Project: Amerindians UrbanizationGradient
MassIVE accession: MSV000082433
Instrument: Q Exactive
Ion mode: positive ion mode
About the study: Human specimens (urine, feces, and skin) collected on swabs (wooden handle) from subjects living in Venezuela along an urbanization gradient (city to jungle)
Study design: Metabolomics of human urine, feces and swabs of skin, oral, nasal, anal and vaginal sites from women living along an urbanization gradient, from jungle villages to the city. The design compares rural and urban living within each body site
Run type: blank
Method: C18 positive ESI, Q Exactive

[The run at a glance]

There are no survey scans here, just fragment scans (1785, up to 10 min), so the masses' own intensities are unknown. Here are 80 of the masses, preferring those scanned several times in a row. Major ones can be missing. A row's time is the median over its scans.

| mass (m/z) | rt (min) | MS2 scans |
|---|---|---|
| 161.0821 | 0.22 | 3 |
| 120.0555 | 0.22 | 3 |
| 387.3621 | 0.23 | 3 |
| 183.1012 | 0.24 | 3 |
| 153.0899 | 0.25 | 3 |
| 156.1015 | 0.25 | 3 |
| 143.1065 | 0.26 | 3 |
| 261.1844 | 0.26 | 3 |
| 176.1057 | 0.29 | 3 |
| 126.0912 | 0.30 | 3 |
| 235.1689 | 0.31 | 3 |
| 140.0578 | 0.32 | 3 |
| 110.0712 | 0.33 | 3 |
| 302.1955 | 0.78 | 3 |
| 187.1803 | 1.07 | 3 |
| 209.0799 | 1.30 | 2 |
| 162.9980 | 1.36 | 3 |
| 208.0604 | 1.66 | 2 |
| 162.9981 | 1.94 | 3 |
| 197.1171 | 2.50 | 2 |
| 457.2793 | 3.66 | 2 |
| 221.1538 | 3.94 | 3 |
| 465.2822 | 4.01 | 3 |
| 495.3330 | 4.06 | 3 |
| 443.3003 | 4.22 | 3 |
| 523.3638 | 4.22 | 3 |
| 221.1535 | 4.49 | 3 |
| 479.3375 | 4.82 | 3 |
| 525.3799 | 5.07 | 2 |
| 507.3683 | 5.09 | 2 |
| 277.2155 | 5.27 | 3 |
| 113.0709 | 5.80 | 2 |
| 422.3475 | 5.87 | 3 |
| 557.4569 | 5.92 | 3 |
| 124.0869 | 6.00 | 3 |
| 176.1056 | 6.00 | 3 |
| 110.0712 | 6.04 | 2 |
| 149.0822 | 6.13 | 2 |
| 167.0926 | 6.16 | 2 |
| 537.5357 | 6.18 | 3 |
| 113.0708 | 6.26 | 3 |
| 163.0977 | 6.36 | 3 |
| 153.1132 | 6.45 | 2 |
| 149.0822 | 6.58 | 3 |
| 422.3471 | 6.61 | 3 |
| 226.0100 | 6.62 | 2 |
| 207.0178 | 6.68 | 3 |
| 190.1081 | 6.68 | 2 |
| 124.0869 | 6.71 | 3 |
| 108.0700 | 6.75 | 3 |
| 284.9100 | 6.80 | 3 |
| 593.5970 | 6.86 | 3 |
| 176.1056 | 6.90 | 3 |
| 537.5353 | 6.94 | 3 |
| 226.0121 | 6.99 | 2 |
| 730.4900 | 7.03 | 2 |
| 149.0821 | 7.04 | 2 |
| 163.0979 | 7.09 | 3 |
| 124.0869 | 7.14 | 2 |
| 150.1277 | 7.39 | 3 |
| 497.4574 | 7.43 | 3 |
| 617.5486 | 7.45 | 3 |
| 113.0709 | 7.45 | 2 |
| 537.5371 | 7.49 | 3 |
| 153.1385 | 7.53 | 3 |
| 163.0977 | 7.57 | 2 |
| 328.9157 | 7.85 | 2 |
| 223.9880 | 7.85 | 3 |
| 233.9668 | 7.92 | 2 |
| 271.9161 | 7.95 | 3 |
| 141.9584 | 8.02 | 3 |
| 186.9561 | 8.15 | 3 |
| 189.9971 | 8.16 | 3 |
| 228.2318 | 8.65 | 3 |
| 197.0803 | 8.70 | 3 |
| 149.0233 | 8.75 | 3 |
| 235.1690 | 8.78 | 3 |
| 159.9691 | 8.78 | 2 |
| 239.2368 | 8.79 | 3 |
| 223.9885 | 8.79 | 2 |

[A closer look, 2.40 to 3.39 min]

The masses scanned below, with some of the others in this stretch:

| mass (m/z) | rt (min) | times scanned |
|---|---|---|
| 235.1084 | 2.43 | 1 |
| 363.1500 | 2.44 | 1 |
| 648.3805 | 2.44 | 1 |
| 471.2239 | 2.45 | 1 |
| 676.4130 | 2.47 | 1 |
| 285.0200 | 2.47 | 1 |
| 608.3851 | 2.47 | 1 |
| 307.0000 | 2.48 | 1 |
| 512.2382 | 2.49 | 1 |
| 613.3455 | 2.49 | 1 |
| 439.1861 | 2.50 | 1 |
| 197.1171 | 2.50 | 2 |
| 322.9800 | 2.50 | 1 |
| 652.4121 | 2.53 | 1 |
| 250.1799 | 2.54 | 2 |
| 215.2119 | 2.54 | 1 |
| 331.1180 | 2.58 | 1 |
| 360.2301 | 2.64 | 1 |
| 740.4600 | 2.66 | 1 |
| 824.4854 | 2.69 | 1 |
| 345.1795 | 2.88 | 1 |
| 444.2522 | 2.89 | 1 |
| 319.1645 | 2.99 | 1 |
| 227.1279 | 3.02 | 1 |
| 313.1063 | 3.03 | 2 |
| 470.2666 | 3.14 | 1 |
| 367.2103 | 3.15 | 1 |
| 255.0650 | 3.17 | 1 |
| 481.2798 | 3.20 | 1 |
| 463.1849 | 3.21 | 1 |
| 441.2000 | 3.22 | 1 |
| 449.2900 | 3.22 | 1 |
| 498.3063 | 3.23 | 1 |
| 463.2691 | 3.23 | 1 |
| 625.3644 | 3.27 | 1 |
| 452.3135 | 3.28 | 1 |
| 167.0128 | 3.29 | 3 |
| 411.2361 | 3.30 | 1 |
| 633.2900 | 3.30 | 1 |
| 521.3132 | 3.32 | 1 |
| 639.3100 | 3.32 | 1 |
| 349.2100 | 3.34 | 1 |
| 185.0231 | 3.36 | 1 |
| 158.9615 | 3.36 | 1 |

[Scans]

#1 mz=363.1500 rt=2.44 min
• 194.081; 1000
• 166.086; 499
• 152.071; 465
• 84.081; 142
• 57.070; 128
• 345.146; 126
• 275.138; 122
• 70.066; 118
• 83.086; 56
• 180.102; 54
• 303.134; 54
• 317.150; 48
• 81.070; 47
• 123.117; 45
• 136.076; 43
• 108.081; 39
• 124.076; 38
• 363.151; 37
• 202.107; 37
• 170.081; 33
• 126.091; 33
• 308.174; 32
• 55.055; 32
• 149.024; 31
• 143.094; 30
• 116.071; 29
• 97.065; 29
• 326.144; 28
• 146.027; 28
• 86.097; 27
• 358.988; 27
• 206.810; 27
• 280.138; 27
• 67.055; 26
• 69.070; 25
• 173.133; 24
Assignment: Fragments with one fitting formula: 84.081 C5H10N+, 83.086 C6H11+, 70.066 C4H8N+, 57.070 C4H9+. Candidate ion formulas, none certain: C15H28N2O4PS+, score 0.10; C13H23N4O8+, score 0.08.

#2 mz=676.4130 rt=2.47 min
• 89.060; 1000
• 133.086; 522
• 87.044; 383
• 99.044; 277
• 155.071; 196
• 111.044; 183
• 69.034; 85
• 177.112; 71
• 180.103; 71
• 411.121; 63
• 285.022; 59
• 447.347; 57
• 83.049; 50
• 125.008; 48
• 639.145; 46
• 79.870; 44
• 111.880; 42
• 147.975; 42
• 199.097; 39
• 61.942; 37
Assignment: Ion formula probably C30H62NO15+. Confidence 0.59.
Structure candidates for C30H58O15 [M+NH4]+, most likely first: CCOCCOCCOCCOCCOCCOC1COC2C(OCCOCCOCCOCCOCCOCCO)COC12 (in silico) 12% | not listed 88%
Peaks: 69.034 C4H5O+ | 83.049 C5H7O+ | 87.044 C4H7O2+ | 89.060 C4H9O2+ | 99.044 C5H7O2+ | 111.044 C6H7O2+ | 133.086 C6H13O3+ | 155.071 C8H11O3+ | 177.112 C8H17O4+ | 180.103 C10H14NO2+ | 447.347 C28H47O4+

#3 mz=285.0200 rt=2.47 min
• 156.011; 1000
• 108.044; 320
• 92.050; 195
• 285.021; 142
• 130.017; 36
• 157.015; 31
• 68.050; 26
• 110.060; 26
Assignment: Neutral formula C10H9ClN4O2S ([M+H]+); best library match Sulfachloropyridazine, SMILES Nc1ccc(S(=O)(=O)Nc2ccc(Cl)nn2)cc1. Ambiguous: Sulfaclozine (Nc1ccc(S(=O)(=O)Nc2cncc(Cl)n2)cc1) fits too. Class: Benzenoids / Benzene and substituted derivatives.
Peaks: 68.050 C4H6N+ | 92.050 C6H6N+ | 108.044 C6H6NO+ | 110.060 C6H8NO+ | 130.017 C4H5ClN3+ | 156.011 C6H6NO2S+ | 285.021 C10H10ClN4O2S+ precursor

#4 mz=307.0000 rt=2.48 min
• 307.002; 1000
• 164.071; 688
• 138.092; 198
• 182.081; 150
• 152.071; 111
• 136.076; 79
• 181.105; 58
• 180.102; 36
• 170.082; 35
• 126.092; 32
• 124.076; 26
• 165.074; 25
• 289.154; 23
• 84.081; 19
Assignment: Appears at about the same time as scan 3, and the two masses fit one molecule, C10H9ClN4O2S, as [M+H]+ there and [M+Na]+ here. Going by this scan only: Unknown.

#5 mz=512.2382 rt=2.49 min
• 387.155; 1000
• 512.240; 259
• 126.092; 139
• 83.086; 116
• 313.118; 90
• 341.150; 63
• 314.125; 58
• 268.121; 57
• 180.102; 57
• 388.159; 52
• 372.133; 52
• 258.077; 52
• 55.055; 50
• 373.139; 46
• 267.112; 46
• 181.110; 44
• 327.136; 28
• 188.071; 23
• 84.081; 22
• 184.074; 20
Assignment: Fragments with one fitting formula: 126.092 C7H12NO+, 83.086 C6H11+, 55.055 C4H7+.

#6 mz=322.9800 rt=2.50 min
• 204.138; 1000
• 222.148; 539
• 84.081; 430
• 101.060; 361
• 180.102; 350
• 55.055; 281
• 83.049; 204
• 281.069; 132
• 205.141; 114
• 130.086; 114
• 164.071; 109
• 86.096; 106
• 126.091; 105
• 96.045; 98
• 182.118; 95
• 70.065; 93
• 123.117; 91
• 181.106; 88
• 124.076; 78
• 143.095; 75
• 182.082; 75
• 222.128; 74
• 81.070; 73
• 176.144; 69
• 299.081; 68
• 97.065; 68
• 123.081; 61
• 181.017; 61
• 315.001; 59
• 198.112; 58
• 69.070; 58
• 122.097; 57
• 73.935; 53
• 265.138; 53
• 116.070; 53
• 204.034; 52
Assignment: Fragments with one fitting formula: 122.097 C8H12N+, 116.070 C5H10NO2+, 96.045 C5H6NO+, 86.096 C5H12N+, 84.081 C5H10N+, 83.049 C5H7O+, 81.070 C6H9+, 70.065 C4H8N+, 69.070 C5H9+, 55.055 C4H7+.

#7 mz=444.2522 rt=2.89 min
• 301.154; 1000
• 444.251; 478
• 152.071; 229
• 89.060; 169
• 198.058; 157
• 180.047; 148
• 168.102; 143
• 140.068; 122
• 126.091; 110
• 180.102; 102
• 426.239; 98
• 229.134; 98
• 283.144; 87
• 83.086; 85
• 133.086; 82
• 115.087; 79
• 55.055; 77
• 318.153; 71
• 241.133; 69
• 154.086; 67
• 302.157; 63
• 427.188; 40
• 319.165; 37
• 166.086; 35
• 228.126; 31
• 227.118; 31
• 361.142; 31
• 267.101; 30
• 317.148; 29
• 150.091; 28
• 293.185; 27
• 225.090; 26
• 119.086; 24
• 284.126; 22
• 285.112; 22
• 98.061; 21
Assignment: Likely formula C24H33N3O5 ([M+H]+, ion C24H34N3O5+). Confidence 0.86. Likely class: Tetrapyrroles and derivatives.
Peaks: 55.055 C4H7+ | 83.086 C6H11+ | 115.087 C5H11N2O+ | 126.091 C7H12NO+ | 152.071 C8H10NO2+ | 154.086 C8H12NO2+ | 168.102 C9H14NO2+ | 180.102 C10H14NO2+ | 229.134 C14H17N2O+ | 241.133 C15H17N2O+ | 283.144 C17H19N2O2+ | 301.154 C17H21N2O3+ | 426.239 C24H32N3O4+ (loss of H2O) | 444.251 C24H34N3O5+ precursor

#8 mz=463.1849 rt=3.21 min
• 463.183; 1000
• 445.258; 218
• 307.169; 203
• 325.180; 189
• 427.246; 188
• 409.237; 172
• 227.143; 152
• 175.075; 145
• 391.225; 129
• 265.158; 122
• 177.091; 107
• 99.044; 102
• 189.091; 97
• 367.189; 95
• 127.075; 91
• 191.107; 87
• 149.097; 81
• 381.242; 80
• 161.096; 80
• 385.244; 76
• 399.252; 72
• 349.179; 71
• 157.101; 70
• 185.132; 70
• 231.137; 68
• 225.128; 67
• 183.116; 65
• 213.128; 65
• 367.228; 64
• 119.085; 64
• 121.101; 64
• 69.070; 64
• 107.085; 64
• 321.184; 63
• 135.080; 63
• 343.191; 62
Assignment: Ion formula C24H28N2NaO6+; adduct and structure open. Confidence 0.91. Likely class: Cinnamic acids and derivatives. This ion alone may not settle the call.
Peaks: 69.070 C5H9+ | 99.044 C5H7O2+ | 107.085 C8H11+ | 119.085 C9H11+ | 121.101 C9H13+ | 127.075 C7H11O2+ | 135.080 C9H11O+ | 149.097 C10H13O+ | 157.101 C12H13+ | 161.096 C11H13O+ | 175.075 C11H11O2+ | 177.091 C11H13O2+ | 183.116 C14H15+ | 185.132 C14H17+ | 189.091 C12H13O2+ | 191.107 C12H15O2+ | 213.128 C15H17O+ | 225.128 C16H17O+ | 227.143 C16H19O+ | 231.137 C15H19O2+ | 307.169 C21H23O2+ | 325.180 C21H25O3+ | 343.191 C21H27O4+ | 463.183 C24H28N2NaO6+ precursor

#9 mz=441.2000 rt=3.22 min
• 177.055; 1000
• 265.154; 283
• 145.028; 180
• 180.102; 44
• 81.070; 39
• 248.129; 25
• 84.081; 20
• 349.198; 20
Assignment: Likely Diferuloyl putrescine, COc1cc(C=CC(=O)NCCCCNC(=O)C=Cc2ccc(O)c(OC)c2)ccc1O (C24H28N2O6, [M+H]+). Confidence 0.83. Likely class: Cinnamic acids and derivatives.
Structure candidates for C24H28N2O6 [M+H]+, most likely first: Diferuloyl putrescine, COc1cc(C=CC(=O)NCCCCNC(=O)C=Cc2ccc(O)c(OC)c2)ccc1O 83% | not listed 17%
Peaks: 145.028 C9H5O2+ | 177.055 C10H9O3+ feruloyl acylium | 180.102 C10H14NO2+ | 265.154 C14H21N2O3+

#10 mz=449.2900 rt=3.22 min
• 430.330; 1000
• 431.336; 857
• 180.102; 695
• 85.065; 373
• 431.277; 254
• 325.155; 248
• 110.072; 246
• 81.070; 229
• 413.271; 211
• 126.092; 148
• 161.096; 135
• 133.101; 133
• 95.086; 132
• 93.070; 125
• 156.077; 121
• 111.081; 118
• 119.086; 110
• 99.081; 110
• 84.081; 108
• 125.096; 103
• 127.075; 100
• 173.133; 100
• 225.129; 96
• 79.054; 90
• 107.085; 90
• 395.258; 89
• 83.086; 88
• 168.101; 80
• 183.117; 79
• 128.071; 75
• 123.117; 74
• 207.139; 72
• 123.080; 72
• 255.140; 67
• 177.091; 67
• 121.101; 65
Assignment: Losses from the precursor: 2 H2O to 413.271. Fragments with one fitting formula: 173.133 C13H17+, 133.101 C10H13+, 126.092 C7H12NO+, 125.096 C8H13O+, 123.117 C9H15+, 121.101 C9H13+, 119.086 C9H11+, 111.081 C7H11O+, 107.085 C8H11+, 99.081 C6H11O+, 95.086 C7H11+, 93.070 C7H9+, 85.065 C5H9O+, 84.081 C5H10N+, 83.086 C6H11+, 81.070 C6H9+, 79.054 C6H7+.

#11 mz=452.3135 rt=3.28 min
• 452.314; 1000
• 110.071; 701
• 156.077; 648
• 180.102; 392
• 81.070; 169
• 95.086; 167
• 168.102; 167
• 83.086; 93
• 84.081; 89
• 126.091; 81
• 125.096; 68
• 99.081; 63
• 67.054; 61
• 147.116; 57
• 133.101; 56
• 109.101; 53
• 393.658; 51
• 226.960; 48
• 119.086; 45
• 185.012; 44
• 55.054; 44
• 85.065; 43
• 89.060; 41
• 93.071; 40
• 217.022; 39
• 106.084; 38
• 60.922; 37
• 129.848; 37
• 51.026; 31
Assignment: Likely formula C24H41N3O5 ([M+H]+, ion C24H42N3O5+). Confidence 0.78.
Structure candidates for C24H41N3O5 [M+H]+, most likely first: O=C(CCCCCCCC1OC1CCCCCCCCO)NC(Cc1cnc[nH]1)C(=O)O (in silico) 8% | O=C(O)CCCCCCCCCCCCCCCCC(=O)NC(Cc1cnc[nH]1)C(=O)O (in silico) 8% | not listed 84%
Peaks: 55.054 C4H7+ | 67.054 C5H7+ | 81.070 C6H9+ | 83.086 C6H11+ | 84.081 C5H10N+ | 85.065 C5H9O+ | 93.071 C7H9+ | 95.086 C7H11+ | 99.081 C6H11O+ | 109.101 C8H13+ | 110.071 C5H8N3+ | 119.086 C9H11+ | 125.096 C8H13O+ | 126.091 C7H12NO+ | 133.101 C10H13+ | 156.077 C6H10N3O2+ | 168.102 C9H14NO2+ | 180.102 C10H14NO2+ | 452.314 C24H42N3O5+ precursor

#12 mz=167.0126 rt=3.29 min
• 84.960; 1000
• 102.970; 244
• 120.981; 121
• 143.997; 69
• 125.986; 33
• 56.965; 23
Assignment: Reads as calcium adduct ion (CaC5H7N2O2+). Confidence 0.89.

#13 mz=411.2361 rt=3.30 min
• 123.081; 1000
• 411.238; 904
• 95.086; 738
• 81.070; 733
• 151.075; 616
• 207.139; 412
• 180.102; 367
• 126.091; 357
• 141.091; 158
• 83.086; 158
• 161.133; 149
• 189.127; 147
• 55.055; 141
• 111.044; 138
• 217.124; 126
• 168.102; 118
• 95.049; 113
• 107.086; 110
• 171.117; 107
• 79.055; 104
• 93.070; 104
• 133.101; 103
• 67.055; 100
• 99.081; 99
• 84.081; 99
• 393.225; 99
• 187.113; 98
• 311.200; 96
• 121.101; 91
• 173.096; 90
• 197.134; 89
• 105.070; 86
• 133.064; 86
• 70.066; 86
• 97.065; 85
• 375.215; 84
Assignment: Fragments with one fitting formula: 171.117 C13H15+, 161.133 C12H17+, 133.101 C10H13+, 121.101 C9H13+, 107.086 C8H11+, 105.070 C8H9+, 97.065 C6H9O+, 95.086 C7H11+, 93.070 C7H9+, 84.081 C5H10N+, 83.086 C6H11+, 81.070 C6H9+, 79.055 C6H7+, 70.066 C4H8N+, 67.055 C5H7+, 55.055 C4H7+.

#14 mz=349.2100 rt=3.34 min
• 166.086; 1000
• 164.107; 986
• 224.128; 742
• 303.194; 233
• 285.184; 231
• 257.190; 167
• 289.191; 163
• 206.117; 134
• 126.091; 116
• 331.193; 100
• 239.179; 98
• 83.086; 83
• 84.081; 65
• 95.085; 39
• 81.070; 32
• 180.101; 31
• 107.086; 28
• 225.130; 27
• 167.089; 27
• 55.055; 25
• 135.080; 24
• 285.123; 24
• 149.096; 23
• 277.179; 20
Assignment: Likely formula C19H28N2O4 ([M+H]+, ion C19H29N2O4+). Confidence 0.77.
Peaks: 83.086 C6H11+ | 84.081 C5H10N+ | 126.091 C7H12NO+ | 164.107 C10H14NO+ | 166.086 C9H12NO2+ | 206.117 C12H16NO2+ | 224.128 C12H18NO3+ | 239.179 C18H23+ | 257.190 C18H25O+ (loss of CH4N2O3) | 289.191 C17H25N2O2+ (loss of C2H4O2)

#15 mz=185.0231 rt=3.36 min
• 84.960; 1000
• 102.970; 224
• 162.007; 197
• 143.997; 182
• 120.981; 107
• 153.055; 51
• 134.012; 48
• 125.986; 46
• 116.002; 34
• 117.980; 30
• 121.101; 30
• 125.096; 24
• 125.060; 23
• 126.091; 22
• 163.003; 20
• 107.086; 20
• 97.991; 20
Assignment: Reads as calcium adduct ion (CaC5H9N2O3+). Confidence 0.93.

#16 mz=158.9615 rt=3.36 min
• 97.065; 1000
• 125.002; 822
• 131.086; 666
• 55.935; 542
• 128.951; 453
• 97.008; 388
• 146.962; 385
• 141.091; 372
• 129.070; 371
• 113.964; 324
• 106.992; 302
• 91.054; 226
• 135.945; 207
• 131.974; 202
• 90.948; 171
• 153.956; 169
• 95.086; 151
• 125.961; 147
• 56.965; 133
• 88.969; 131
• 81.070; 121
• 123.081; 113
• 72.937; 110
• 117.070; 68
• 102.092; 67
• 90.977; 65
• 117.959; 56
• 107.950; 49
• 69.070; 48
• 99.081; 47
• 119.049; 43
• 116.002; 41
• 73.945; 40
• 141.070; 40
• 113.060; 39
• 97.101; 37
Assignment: Reads as salt cluster ion. Confidence 0.97.

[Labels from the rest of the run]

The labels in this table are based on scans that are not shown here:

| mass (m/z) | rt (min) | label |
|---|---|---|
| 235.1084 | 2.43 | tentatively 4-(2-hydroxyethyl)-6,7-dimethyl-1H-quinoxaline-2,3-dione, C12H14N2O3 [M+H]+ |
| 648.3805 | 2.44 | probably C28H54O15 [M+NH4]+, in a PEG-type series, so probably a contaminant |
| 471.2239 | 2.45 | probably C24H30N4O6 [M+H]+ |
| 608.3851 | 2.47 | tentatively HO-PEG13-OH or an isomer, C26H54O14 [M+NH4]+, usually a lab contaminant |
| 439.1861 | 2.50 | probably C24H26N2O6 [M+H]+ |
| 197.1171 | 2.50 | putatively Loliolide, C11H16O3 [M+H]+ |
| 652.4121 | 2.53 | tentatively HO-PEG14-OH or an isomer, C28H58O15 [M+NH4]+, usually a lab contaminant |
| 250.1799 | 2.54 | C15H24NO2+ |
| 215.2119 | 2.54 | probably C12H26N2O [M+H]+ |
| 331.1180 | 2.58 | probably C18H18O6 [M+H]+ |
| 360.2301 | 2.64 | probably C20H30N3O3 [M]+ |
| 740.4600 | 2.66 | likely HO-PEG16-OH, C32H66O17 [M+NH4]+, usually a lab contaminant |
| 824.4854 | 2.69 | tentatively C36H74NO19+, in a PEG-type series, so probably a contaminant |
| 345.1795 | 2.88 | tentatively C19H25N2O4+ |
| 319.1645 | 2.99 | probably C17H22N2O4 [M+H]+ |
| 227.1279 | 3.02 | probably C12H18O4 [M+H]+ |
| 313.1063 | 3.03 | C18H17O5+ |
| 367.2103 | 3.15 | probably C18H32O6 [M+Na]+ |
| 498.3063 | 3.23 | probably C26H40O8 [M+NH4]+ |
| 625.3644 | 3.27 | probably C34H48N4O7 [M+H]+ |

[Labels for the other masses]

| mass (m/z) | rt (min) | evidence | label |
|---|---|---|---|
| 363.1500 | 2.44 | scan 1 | unknown |
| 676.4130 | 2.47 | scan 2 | tentatively C30H62NO15+ |
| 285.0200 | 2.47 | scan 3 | putatively Sulfachloropyridazine or an isomer, C10H9ClN4O2S [M+H]+, often an added standard |
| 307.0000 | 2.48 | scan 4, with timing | probably [M+Na]+ of the molecule that gives 285.0200 (putatively Sulfachloropyridazine or an isomer), often an added standard |
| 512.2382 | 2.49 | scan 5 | unknown |
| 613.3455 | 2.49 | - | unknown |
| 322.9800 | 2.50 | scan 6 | unknown |
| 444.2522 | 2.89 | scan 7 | probably C24H33N3O5 [M+H]+ |
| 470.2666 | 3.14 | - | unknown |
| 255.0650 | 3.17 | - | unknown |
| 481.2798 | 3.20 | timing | probably [M+H]+ of the molecule that gives 498.3063 (C26H40O8) |
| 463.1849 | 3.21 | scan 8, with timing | probably [M+Na]+ of the molecule that gives 441.2000 (likely Diferuloyl putrescine) |
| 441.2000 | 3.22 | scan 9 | likely Diferuloyl putrescine, C24H28N2O6 [M+H]+ |
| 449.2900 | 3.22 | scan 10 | unknown |
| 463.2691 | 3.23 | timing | probably [M+H-H2O]+ of the molecule that gives 498.3063 (C26H40O8) |
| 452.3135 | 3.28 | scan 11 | probably C24H41N3O5 [M+H]+ |
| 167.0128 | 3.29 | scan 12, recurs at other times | probably a calcium adduct ion (perhaps background, or a peak's tail) |
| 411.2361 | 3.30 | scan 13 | unknown |
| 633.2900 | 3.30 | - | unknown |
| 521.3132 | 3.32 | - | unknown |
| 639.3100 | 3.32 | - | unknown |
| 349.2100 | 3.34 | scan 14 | probably C19H28N2O4 [M+H]+ |
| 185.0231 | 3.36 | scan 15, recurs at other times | probably a calcium adduct ion (perhaps background, or a peak's tail) |
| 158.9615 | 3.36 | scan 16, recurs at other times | probably a salt cluster ion (perhaps background, or a peak's tail) |

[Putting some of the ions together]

- At 2.47 min, 2 masses probably come from one molecule, putatively Sulfachloropyridazine or an isomer (C10H9ClN4O2S), often an added standard: 285.0200 [M+H]+ and 307.0000 [M+Na]+.
- At 3.22 min, 2 masses probably come from one molecule, likely Diferuloyl putrescine (C24H28N2O6): 441.2000 [M+H]+ and 463.1849 [M+Na]+.
- At 3.23 min, 3 masses probably come from one molecule, C26H40O8: 498.3063 [M+NH4]+, 481.2798 [M+H]+ and 463.2691 [M+H-H2O]+.